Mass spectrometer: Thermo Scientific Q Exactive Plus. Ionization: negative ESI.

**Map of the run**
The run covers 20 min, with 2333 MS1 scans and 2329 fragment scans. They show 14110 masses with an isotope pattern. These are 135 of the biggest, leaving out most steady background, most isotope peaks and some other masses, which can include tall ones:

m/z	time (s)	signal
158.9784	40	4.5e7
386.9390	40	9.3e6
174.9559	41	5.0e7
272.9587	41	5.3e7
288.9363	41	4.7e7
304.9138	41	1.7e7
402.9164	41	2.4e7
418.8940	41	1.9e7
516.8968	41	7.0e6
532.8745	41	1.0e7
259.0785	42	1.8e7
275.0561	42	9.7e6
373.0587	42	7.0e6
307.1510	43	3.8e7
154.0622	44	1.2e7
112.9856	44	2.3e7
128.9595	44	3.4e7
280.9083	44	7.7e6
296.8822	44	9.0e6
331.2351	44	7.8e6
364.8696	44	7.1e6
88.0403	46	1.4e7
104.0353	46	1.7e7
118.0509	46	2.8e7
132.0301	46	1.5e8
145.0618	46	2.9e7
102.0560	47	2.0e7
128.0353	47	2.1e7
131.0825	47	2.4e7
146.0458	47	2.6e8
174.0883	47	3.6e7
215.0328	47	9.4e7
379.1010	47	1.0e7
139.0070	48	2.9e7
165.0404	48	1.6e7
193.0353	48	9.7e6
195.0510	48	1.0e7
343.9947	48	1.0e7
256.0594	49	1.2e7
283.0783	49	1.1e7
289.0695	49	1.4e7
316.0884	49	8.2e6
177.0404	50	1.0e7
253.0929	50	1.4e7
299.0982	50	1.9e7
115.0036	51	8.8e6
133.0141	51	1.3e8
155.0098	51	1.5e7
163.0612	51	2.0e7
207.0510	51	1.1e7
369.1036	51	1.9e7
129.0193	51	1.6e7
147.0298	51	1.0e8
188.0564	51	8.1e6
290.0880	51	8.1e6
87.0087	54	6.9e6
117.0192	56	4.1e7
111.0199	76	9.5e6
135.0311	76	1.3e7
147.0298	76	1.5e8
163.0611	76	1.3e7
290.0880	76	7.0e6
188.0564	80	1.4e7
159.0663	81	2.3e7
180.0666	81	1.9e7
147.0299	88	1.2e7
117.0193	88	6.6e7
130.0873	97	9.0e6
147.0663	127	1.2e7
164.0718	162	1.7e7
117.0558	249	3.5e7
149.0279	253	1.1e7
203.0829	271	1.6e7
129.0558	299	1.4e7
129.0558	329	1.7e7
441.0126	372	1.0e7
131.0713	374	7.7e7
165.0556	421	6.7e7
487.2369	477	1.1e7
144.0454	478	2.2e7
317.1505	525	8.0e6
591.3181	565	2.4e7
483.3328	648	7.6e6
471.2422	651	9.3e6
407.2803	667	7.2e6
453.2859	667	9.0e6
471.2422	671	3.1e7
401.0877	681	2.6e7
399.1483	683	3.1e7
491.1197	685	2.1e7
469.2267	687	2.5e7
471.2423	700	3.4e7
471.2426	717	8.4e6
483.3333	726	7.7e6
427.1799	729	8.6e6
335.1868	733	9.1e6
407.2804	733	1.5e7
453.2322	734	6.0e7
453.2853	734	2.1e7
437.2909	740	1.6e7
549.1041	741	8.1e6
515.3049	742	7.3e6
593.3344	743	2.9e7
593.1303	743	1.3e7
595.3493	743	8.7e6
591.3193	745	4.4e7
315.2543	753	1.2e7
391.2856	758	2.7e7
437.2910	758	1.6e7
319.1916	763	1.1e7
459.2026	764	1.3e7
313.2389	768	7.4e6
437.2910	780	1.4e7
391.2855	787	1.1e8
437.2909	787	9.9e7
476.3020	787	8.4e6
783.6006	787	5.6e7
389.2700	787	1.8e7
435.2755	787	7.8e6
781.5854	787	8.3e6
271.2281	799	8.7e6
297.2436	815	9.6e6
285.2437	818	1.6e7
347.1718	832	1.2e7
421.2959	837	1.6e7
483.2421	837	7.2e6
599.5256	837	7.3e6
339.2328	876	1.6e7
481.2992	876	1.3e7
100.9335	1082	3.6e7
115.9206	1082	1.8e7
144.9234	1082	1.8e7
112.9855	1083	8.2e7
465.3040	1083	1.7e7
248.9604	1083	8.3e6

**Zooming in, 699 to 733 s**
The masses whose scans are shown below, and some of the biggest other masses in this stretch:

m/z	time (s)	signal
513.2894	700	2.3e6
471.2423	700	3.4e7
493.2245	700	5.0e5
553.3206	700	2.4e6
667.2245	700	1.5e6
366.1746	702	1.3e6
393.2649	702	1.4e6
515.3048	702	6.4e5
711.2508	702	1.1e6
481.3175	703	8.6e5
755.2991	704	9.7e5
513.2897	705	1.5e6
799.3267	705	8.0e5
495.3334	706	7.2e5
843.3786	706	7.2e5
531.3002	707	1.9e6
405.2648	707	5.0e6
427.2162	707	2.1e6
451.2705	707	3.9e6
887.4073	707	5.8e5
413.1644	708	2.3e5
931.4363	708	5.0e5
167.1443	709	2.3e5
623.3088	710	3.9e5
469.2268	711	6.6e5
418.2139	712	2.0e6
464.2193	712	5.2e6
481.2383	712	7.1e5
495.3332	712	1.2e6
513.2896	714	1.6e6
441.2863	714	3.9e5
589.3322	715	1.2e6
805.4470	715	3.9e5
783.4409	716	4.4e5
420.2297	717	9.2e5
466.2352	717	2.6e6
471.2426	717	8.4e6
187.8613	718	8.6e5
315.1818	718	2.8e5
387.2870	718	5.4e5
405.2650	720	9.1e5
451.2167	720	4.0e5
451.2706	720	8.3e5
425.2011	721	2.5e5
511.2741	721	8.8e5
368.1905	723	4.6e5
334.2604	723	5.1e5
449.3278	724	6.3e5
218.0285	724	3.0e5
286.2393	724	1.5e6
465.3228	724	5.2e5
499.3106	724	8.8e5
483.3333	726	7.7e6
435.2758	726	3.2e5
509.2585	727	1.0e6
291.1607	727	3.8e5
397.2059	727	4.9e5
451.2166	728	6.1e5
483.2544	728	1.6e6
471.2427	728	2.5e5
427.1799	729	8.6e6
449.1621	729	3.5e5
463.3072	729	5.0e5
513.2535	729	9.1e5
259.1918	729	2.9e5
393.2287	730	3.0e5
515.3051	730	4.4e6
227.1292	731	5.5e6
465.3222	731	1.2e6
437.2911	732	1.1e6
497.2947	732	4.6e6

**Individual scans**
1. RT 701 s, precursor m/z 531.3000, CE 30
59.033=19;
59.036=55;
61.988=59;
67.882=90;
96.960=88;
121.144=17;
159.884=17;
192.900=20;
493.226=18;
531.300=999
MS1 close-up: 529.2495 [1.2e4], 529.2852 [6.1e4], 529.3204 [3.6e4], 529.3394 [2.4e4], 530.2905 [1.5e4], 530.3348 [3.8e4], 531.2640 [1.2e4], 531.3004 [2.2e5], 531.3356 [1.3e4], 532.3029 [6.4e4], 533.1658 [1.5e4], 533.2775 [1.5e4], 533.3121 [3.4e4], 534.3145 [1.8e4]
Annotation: Tentative composition C27H47O8S-.

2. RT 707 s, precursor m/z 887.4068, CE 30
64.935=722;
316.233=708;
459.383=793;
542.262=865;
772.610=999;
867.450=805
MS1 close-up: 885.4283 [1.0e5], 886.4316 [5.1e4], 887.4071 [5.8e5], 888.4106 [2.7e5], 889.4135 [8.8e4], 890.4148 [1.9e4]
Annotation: Tentative composition C49H53F2N8O6-. Some main peaks are unassigned, so the spectrum may be mixed.

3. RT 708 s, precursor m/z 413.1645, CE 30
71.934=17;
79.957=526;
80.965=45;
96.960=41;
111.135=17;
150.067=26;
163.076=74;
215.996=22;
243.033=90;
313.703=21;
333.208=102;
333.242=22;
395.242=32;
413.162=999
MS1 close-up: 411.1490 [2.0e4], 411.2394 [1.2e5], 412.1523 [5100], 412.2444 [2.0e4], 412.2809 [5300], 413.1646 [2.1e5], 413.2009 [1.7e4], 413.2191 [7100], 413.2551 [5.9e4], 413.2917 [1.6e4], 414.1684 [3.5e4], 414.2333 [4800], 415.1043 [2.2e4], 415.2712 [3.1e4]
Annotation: Tentative composition C20H29O7S-.
Possible structures for C20H30O7S [M-H]- (probability): 16% C=C1CCC2C(C)(CO)C(OS(=O)(=O)O)CCC2(C)C1CCC1=CCOC1=O; 84% none of these
Annotated peaks: 413.162 = precursor; 333.208 = C20H29O4- (SO3 lost); 243.033 = C10H11O5S- (C10H18O2 lost); 163.076 = C10H11O2-; 96.960 = HO4S-; 80.965 = HO3S-

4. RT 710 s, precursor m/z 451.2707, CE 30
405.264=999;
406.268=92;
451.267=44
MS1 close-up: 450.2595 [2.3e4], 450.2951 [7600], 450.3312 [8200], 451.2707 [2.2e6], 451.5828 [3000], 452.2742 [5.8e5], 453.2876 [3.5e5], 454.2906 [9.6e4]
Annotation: The ion is C25H39O7-. Class: Steroids and steroid derivatives.
Annotated peaks: 451.267 = precursor; 405.264 = C24H37O5- (CH2O2 lost)

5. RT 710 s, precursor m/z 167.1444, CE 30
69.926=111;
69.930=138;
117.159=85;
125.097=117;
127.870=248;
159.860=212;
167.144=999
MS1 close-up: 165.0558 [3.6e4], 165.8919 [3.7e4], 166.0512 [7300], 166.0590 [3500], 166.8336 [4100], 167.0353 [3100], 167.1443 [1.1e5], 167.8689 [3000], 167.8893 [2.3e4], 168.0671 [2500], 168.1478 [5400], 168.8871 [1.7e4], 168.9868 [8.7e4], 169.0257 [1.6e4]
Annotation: Likely formula C11H20O ([M-H]-, ion C11H19O-).

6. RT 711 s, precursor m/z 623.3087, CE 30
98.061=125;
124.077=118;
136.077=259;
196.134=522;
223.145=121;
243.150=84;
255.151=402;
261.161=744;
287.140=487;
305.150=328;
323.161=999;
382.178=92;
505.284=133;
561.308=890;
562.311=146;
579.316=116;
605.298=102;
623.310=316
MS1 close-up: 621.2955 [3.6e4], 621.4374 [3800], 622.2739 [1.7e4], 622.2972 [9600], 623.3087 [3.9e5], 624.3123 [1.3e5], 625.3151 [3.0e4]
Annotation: Losses from the precursor: H2O to 605.298.

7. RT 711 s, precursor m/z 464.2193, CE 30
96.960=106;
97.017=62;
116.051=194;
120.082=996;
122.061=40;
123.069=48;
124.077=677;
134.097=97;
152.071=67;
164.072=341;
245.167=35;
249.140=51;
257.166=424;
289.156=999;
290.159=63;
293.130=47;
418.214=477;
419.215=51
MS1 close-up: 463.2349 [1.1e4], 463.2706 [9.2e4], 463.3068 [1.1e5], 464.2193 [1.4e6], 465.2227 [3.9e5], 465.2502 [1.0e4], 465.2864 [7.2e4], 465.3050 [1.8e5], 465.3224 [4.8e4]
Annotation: The ion is C26H30N3O5-.
Annotated peaks: 418.214 = C25H28N3O3- (CH2O2 lost); 293.130 = C18H17N2O2- (C8H13NO3 lost); 289.156 = C16H21N2O3- (C10H9NO2 lost); 257.166 = C16H21N2O-; 249.140 = C17H17N2-; 164.072 = C9H10NO2-; 152.071 = C8H10NO2-; 134.097 = C9H12N-; 124.077 = C7H10NO-; 120.082 = C8H10N-; 116.051 = C8H6N-

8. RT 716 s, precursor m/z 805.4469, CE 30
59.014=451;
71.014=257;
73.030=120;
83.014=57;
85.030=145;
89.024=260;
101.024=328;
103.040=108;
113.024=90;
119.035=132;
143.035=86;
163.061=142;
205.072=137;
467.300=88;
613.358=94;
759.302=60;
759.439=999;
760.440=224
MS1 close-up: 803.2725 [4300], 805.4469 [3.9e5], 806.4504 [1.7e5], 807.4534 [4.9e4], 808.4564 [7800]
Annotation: Losses from the precursor: CH2O2 to 759.439.

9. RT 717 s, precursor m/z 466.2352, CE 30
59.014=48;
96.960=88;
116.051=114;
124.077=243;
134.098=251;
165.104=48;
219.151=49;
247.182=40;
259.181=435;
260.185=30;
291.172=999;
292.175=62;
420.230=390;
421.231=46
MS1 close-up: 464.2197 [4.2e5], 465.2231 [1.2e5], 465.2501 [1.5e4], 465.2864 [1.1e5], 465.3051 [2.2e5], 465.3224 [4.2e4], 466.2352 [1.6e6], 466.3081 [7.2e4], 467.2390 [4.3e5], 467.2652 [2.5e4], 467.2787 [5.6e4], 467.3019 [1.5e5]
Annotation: The ion is C26H32N3O5-. Class: Indoles and derivatives.
Annotated peaks: 420.230 = C25H30N3O3- (CH2O2 lost); 291.172 = C16H23N2O3- (C10H9NO2 lost); 259.181 = C16H23N2O-; 219.151 = C13H19N2O-; 165.104 = C9H13N2O-; 134.098 = C9H12N-; 124.077 = C7H10NO-; 116.051 = C8H6N-; 59.014 = C2H3O2-

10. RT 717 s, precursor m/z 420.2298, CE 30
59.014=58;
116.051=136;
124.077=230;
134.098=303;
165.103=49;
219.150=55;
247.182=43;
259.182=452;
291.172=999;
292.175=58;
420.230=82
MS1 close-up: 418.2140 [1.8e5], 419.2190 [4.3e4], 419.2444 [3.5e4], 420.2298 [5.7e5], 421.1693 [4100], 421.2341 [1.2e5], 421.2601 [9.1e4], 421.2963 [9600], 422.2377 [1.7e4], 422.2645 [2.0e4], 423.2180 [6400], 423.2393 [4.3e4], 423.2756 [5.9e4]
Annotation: Comes out with scan 9, whose fragments include this mass, so it may be a piece formed before the scan. From this scan alone: Level 4: C25H30N3O3-.
Annotated peaks: 420.230 = precursor; 291.172 = C16H23N2O3- (C9H7N lost); 259.182 = C16H23N2O- (C9H7NO2 lost); 247.182 = C15H23N2O- (C10H7NO2 lost); 219.150 = C13H19N2O-; 165.103 = C9H13N2O-; 134.098 = C9H12N-; 124.077 = C7H10NO-; 116.051 = C8H6N-; 59.014 = C2H3O2-

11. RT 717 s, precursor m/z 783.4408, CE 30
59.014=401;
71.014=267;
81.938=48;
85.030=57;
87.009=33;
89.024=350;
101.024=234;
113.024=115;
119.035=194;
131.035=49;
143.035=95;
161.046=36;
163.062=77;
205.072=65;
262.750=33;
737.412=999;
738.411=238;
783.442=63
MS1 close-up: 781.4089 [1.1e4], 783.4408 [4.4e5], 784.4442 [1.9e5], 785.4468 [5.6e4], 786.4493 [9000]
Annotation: No confident match or formula.

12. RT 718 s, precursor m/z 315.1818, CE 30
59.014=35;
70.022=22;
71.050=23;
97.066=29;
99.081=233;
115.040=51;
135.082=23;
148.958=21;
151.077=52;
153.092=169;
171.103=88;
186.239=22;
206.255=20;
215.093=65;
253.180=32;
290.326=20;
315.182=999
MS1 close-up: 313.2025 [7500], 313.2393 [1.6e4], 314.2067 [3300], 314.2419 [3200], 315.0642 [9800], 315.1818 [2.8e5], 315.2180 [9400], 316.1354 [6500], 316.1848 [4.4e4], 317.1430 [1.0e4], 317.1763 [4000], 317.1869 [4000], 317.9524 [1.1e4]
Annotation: Likely formula C16H28O6 ([M-H]-, ion C16H27O6-).
Annotated peaks: 315.182 = precursor; 253.180 = C15H25O3- (CH2O3 lost); 215.093 = C10H15O5- (C6H12O lost); 171.103 = C9H15O3- (C7H12O3 lost); 153.092 = C9H13O2- (C7H14O4 lost); 151.077 = C9H11O2- (C7H16O4 lost); 135.082 = C9H11O- (C7H16O5 lost); 115.040 = C5H7O3-; 99.081 = C6H11O-; 97.066 = C6H9O-; 71.050 = C4H7O-; 59.014 = C2H3O2-

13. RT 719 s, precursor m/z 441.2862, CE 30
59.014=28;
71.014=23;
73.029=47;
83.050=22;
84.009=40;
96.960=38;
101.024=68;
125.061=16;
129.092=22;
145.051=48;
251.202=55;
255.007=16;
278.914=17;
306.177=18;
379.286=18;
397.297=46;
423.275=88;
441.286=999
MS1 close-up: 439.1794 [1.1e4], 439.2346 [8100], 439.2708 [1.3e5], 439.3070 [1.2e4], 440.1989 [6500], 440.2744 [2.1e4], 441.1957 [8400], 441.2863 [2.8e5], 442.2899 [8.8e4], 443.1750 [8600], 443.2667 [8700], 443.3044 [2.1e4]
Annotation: Likely formula C24H42O7 ([M-H]-, ion C24H41O7-).
Annotated peaks: 441.286 = precursor; 423.275 = C24H39O6- (H2O lost); 397.297 = C23H41O5- (CO2 lost); 251.202 = C16H27O2- (C8H14O5 lost); 145.051 = C6H9O4-; 129.092 = C7H13O2-; 125.061 = C7H9O2-; 101.024 = C4H5O3-; 83.050 = C5H7O-; 73.029 = C3H5O2-; 71.014 = C3H3O2-; 59.014 = C2H3O2-

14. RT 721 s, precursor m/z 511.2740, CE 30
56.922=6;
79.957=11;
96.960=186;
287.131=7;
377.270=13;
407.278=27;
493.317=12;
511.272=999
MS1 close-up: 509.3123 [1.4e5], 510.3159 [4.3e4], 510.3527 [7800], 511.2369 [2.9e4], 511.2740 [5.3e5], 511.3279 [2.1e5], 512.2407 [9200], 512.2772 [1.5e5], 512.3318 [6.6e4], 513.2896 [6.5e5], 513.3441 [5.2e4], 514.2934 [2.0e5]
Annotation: Likely formula C27H44O7S ([M-H]-, ion C27H43O7S-). Class: Steroids and steroid derivatives.
Possible structures for C27H44O7S [M-H]- (probability): 34% eurysterol B sulfonic acid, CC(C)CC=CC(C)C1CCC2C1(C)CCC1C23CC(O)C2(O)CC(OS(=O)(=O)O)CCC12CO3; 11% CC(C)C(O)C(=O)CC(C)C1CCC2C3CC(O)C4CC(OS(=O)(=O)O)CCC4(C)C3=CCC12C; 10% CC(C)CC(=O)CC(C)(O)C1CCC2C3CC(O)C4CC(OS(=O)(=O)O)CCC4(C)C3=CCC21C; 8% CC(C)CC1OC1C(C)C1CCC2C3=CCC4C(OS(=O)(=O)O)C(O)C(O)CC4(C)C3CCC21C; 37% none of these
Annotated peaks: 511.272 = precursor; 377.270 = C23H37O4- (C4H6O3S lost); 96.960 = HO4S-

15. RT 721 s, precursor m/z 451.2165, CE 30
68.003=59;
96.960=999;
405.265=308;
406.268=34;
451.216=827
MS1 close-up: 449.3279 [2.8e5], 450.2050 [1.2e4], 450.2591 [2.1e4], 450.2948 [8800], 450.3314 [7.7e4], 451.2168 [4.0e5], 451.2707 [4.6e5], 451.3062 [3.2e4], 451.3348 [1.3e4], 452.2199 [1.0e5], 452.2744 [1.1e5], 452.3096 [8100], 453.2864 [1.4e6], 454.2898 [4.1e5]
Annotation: Likely formula C24H36O6S ([M-H]-, ion C24H35O6S-). Class: Steroids and steroid derivatives.
Annotated peaks: 451.216 = precursor; 96.960 = HO4S-

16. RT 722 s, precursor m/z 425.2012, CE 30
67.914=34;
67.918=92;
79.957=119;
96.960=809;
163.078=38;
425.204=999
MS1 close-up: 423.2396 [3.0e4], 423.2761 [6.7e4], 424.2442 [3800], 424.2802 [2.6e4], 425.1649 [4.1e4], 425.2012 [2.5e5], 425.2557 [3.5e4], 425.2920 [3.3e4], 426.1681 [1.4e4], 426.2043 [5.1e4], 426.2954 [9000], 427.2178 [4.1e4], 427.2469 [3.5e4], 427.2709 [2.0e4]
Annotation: Candidate ion formulas, none certain: C22H33O6S- 0.08.

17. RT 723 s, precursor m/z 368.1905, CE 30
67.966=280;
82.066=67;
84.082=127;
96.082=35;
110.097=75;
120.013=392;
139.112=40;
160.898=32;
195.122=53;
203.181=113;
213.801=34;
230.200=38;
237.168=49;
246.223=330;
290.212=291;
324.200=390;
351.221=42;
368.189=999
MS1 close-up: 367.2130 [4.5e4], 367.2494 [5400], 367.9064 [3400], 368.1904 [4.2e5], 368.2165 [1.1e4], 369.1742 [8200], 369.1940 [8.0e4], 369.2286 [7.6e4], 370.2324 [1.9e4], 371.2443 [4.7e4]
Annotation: Likely formula C19H31NO4S ([M-H]-, ion C19H30NO4S-).
Possible structures for C19H31NO4S [M-H]- (probability): 18% CC(=CCCC(C)=CCNC(CS)C(=O)O)CCC=C(C)CC(=O)O; 82% none of these
Annotated peaks: 368.189 = precursor; 324.200 = C18H30NO2S- (CO2 lost); 290.212 = C18H28NO2- (CH2O2S lost); 246.223 = C17H28N- (C2H2O4S lost); 237.168 = C15H25S- (C4H5NO4 lost); 203.181 = C15H23- (C4H7NO4S lost); 139.112 = C9H15O-; 120.013 = C3H6NO2S-; 110.097 = C7H12N-; 96.082 = C6H10N-; 84.082 = C5H10N-; 82.066 = C5H8N-

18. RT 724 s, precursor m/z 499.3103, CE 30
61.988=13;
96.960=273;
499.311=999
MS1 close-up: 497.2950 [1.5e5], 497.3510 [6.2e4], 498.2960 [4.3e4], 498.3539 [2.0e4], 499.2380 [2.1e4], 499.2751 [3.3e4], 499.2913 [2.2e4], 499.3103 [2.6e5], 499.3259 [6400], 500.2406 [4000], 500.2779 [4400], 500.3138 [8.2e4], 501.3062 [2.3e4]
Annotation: Likely formula C27H48O6S ([M-H]-, ion C27H47O6S-). Class: Steroids and steroid derivatives.
Possible structures for C27H48O6S [M-H]- (probability): 18% CC(C)CCCC(C)C1CCC2C3CC(O)C4(O)CC(OS(=O)(=O)O)CCC4(C)C3CCC12C; 11% CC(C)C(CCC(C)C1CCC2C3C(O)CC4CC(O)CCC4(C)C3CCC12C)OS(=O)(=O)O; 6% CC(CCC(O)(OS(=O)(=O)O)C(C)C)C1CCC2C3C(O)CC4CCCCC4(C)C3CCC12C; 65% none of these
Annotated peaks: 499.311 = precursor; 96.960 = HO4S-

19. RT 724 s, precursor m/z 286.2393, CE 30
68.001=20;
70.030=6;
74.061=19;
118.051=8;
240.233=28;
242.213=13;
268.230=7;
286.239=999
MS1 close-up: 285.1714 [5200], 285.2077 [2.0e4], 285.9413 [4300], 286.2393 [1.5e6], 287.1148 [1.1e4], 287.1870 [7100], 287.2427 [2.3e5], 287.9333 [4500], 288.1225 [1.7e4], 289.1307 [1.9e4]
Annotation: The ion is C16H32NO3-. Class: Carboxylic acids and derivatives.
Annotated peaks: 286.239 = precursor; 242.213 = C14H28NO2- (C2H4O lost); 240.233 = C15H30NO- (CH2O2 lost); 118.051 = C4H8NO3- (C12H24 lost); 74.061 = C3H8NO-; 70.030 = C3H4NO-

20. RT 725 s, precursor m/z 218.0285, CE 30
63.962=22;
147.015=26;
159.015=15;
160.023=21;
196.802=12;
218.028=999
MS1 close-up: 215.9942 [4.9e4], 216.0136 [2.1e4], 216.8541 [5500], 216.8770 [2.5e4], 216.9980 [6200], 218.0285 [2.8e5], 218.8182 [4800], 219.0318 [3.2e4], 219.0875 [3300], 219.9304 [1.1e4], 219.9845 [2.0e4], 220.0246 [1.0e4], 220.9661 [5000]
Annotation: Likely formula C11H9NO2S ([M-H]-, ion C11H8NO2S-).
Possible structures for C11H9NO2S [M-H]- (probability): 14% 3-demethylchuangxinmycin, O=C(O)C1Cc2c[nH]c3cccc(c23)S1; 5% methyl 6-sulfanylquinoline-2-carboxylate, COC(=O)c1ccc2cc(S)ccc2n1; 5% 2-(8-quinolinylthio)acetic acid, O=C(O)CSc1cccc2cccnc12; 76% none of these
Annotated peaks: 218.028 = precursor; 160.023 = C9H6NS- (C2H2O2 lost); 159.015 = C9H5NS-•; 147.015 = C8H5NS-•

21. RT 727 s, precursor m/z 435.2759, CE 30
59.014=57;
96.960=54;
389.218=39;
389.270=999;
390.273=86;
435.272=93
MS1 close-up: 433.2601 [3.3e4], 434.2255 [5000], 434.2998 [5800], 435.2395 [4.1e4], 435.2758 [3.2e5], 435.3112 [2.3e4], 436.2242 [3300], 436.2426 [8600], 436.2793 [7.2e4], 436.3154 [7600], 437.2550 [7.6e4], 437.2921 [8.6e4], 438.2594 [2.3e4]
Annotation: The ion is C25H39O6-. Class: Steroids and steroid derivatives.
Annotated peaks: 435.272 = precursor; 389.270 = C24H37O4- (CH2O2 lost); 59.014 = C2H3O2-

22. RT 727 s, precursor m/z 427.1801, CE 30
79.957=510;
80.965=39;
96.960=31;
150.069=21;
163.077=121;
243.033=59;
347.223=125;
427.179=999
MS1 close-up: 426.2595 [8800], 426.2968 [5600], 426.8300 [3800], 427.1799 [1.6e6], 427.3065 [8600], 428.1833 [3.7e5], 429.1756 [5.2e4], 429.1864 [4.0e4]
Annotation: Likely formula C21H32O7S ([M-H]-, ion C21H31O7S-).
Possible structures for C21H32O7S [M-H]- (probability): 19% Cc1c(C)c2c(c(C)c1OS(=O)(=O)O)CCC(C)(CCCC(C)CCC(=O)O)O2 (in silico); 81% none of these
Annotated peaks: 427.179 = precursor; 347.223 = C21H31O4- (SO3 lost); 243.033 = C10H11O5S- (C11H20O2 lost); 163.077 = C10H11O2-; 96.960 = HO4S-; 80.965 = HO3S-

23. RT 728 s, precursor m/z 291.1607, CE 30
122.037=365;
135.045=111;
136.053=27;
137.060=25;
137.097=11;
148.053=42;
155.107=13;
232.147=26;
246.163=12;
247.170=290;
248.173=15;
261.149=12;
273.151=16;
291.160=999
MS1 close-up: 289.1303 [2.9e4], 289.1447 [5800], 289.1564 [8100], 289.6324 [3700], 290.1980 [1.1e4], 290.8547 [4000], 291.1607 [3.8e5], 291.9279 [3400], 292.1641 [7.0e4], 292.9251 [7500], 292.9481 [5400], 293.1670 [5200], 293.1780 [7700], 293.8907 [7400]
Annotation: Likely formula C17H24O4 ([M-H]-, ion C17H23O4-).
Possible structures for C17H24O4 [M-H]- (probability): 49% Cc1cc(O)cc2c1OC(C)(CCCC(C)C(=O)O)CC2; 4% CCC(CC1(C)CCc2cc(O)c(C)c(C)c2O1)C(=O)O; 47% none of these
Annotated peaks: 291.160 = precursor; 247.170 = C16H23O2- (CO2 lost); 148.053 = C9H8O2-•; 137.060 = C8H9O2- (C9H14O2 lost); 135.045 = C8H7O2- (C9H16O2 lost); 122.037 = C7H6O2-•

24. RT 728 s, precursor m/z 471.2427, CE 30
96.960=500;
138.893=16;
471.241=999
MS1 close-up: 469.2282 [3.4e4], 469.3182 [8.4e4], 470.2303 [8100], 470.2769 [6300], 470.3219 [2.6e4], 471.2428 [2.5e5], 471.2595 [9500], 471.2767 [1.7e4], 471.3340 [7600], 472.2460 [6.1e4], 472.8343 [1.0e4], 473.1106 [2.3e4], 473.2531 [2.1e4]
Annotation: [M-H]- of C24H40O7S; a weak lead is Ursodeoxycholic acid 3-sulfate, CC(CCC(=O)O)C1CCC2C3C(O)CC4CC(OS(=O)(=O)O)CCC4(C)C3CCC12C or something close to it. Class: Steroids and steroid derivatives. A better scan would help confirm this.
Possible structures for C24H40O7S [M-H]- (probability): 9% Ursodeoxycholic acid 3-sulfate, CC(CCC(=O)O)C1CCC2C3C(O)CC4CC(OS(=O)(=O)O)CCC4(C)C3CCC12C; 8% 3-Ketopetromyzonol sulfate, CC(CCCOS(=O)(=O)O)C1CCC2C3C(O)CC4CC(=O)CCC4(C)C3CC(O)C12C; 5% CC(CCCOS(=O)(=O)O)C1CCCC2C1C(O)CC1C2C(O)CC2CC(=O)CCC21C; 4% deoxycholic acid 12-sulfate, CC(CCC(=O)O)C1CCC2C3CCC4CC(O)CCC4(C)C3CC(OS(=O)(=O)O)C12C; 74% none of these
Annotated peaks: 471.241 = precursor; 96.960 = HO4S-

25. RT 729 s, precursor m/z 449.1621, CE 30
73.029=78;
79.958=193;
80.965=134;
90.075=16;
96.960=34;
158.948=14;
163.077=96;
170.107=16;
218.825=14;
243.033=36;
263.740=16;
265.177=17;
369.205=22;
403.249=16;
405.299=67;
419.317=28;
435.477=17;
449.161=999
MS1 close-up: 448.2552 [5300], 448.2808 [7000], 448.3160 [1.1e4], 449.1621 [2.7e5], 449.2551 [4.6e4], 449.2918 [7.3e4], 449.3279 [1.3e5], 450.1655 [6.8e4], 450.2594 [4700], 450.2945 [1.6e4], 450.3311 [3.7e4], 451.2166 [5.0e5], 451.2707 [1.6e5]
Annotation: Comes out with scan 22, and together they fit one molecule, C21H32O7S, as [M-H]- there and [M+Na-2H]- here. The ion is then C21H30NaO7S-.
Annotated peaks: 449.161 = precursor; 369.205 = C21H30NaO4- (SO3 lost); 243.033 = C10H11O5S-; 163.077 = C10H11O2-; 96.960 = HO4S-; 80.965 = HO3S-; 73.029 = C3H5O2-

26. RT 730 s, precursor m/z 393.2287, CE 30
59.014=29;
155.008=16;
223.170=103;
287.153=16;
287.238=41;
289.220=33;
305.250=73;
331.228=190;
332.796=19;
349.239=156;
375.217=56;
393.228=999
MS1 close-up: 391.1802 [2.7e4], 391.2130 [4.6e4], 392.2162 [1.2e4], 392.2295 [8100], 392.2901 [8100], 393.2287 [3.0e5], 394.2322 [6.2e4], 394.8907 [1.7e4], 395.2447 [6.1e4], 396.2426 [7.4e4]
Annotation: Likely formula C22H34O6 ([M-H]-, ion C22H33O6-).
Possible structures for C22H34O6 [M-H]- (probability): 11% CC(=CCCC(C)CCC(=O)O)CCC=C(CCC=C(C)CC(=O)O)C(=O)O; 89% none of these
Annotated peaks: 393.228 = precursor; 375.217 = C22H31O5- (H2O lost); 349.239 = C21H33O4- (CO2 lost); 331.228 = C21H31O3- (CH2O3 lost); 287.238 = C20H31O- (C2H2O5 lost); 223.170 = C14H23O2- (C8H10O4 lost); 59.014 = C2H3O2-

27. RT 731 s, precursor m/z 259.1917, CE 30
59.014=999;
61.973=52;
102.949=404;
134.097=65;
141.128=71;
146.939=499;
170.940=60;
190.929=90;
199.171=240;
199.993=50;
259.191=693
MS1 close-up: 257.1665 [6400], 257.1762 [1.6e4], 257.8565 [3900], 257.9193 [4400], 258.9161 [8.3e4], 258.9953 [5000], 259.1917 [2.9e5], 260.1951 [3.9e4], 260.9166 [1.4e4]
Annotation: The ion is C14H27O4-.
Annotated peaks: 259.191 = precursor; 199.171 = C12H23O2- (C2H4O2 lost); 141.128 = C9H17O- (C5H10O3 lost); 59.014 = C2H3O2-

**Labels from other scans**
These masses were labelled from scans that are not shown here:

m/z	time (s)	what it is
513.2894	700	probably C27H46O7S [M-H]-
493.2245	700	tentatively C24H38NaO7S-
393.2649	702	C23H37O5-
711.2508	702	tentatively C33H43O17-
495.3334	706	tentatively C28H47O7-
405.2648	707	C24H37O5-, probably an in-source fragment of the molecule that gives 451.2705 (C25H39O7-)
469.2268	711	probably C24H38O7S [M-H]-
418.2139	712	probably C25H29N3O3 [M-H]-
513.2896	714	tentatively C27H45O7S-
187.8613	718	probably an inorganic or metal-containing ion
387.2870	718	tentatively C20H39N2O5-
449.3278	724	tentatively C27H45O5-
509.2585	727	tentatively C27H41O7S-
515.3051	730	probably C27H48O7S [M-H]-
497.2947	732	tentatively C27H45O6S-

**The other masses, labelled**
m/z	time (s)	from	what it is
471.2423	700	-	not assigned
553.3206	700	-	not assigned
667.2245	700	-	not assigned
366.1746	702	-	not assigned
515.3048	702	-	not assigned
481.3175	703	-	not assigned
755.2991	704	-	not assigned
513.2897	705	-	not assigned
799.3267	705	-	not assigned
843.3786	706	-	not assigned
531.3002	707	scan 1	tentatively C27H47O8S-
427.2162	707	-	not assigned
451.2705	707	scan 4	C25H39O7-
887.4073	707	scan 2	tentatively C49H53F2N8O6- (the spectrum may be mixed)
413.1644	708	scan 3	tentatively C20H29O7S-
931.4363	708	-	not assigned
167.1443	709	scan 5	probably C11H20O [M-H]-
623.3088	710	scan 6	not assigned
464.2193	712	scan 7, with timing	probably [M+HCOO]- of the molecule that gives 418.2139 (C25H29N3O3)
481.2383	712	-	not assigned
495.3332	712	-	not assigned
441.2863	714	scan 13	probably C24H42O7 [M-H]-
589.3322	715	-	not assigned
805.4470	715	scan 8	not assigned
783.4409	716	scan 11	not assigned
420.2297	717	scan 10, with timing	C25H30N3O3-, probably an in-source fragment of the molecule that gives 466.2352 (C26H32N3O5-)
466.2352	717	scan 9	C26H32N3O5-
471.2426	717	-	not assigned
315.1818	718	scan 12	probably C16H28O6 [M-H]-
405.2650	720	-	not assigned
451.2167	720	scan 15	probably C24H36O6S [M-H]-
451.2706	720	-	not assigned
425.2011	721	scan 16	not assigned
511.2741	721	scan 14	probably C27H44O7S [M-H]-
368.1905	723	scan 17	probably C19H31NO4S [M-H]-
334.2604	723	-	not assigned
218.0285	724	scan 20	probably C11H9NO2S [M-H]-
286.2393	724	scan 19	C16H32NO3-
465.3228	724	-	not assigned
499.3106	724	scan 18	probably C27H48O6S [M-H]-
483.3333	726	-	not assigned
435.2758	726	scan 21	C25H39O6-
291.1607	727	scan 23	probably C17H24O4 [M-H]-
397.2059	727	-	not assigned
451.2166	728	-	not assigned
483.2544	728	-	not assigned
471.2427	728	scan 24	tentatively Ursodeoxycholic acid 3-sulfate or an isomer, C24H40O7S [M-H]-
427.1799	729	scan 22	probably C21H32O7S [M-H]-
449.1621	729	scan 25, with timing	probably [M+Na-2H]- of the molecule that gives 427.1799 (C21H32O7S)
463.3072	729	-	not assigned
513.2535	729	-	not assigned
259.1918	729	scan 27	C14H27O4-
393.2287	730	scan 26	probably C22H34O6 [M-H]-
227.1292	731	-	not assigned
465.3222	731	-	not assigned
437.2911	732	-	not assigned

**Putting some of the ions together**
- At 712 s, 2 masses probably come from one molecule, C25H29N3O3: 418.2139 [M-H]- and 464.2193 [M+HCOO]-.
- At 729 s, 2 masses probably come from one molecule, C21H32O7S: 427.1799 [M-H]- and 449.1621 [M+Na-2H]-.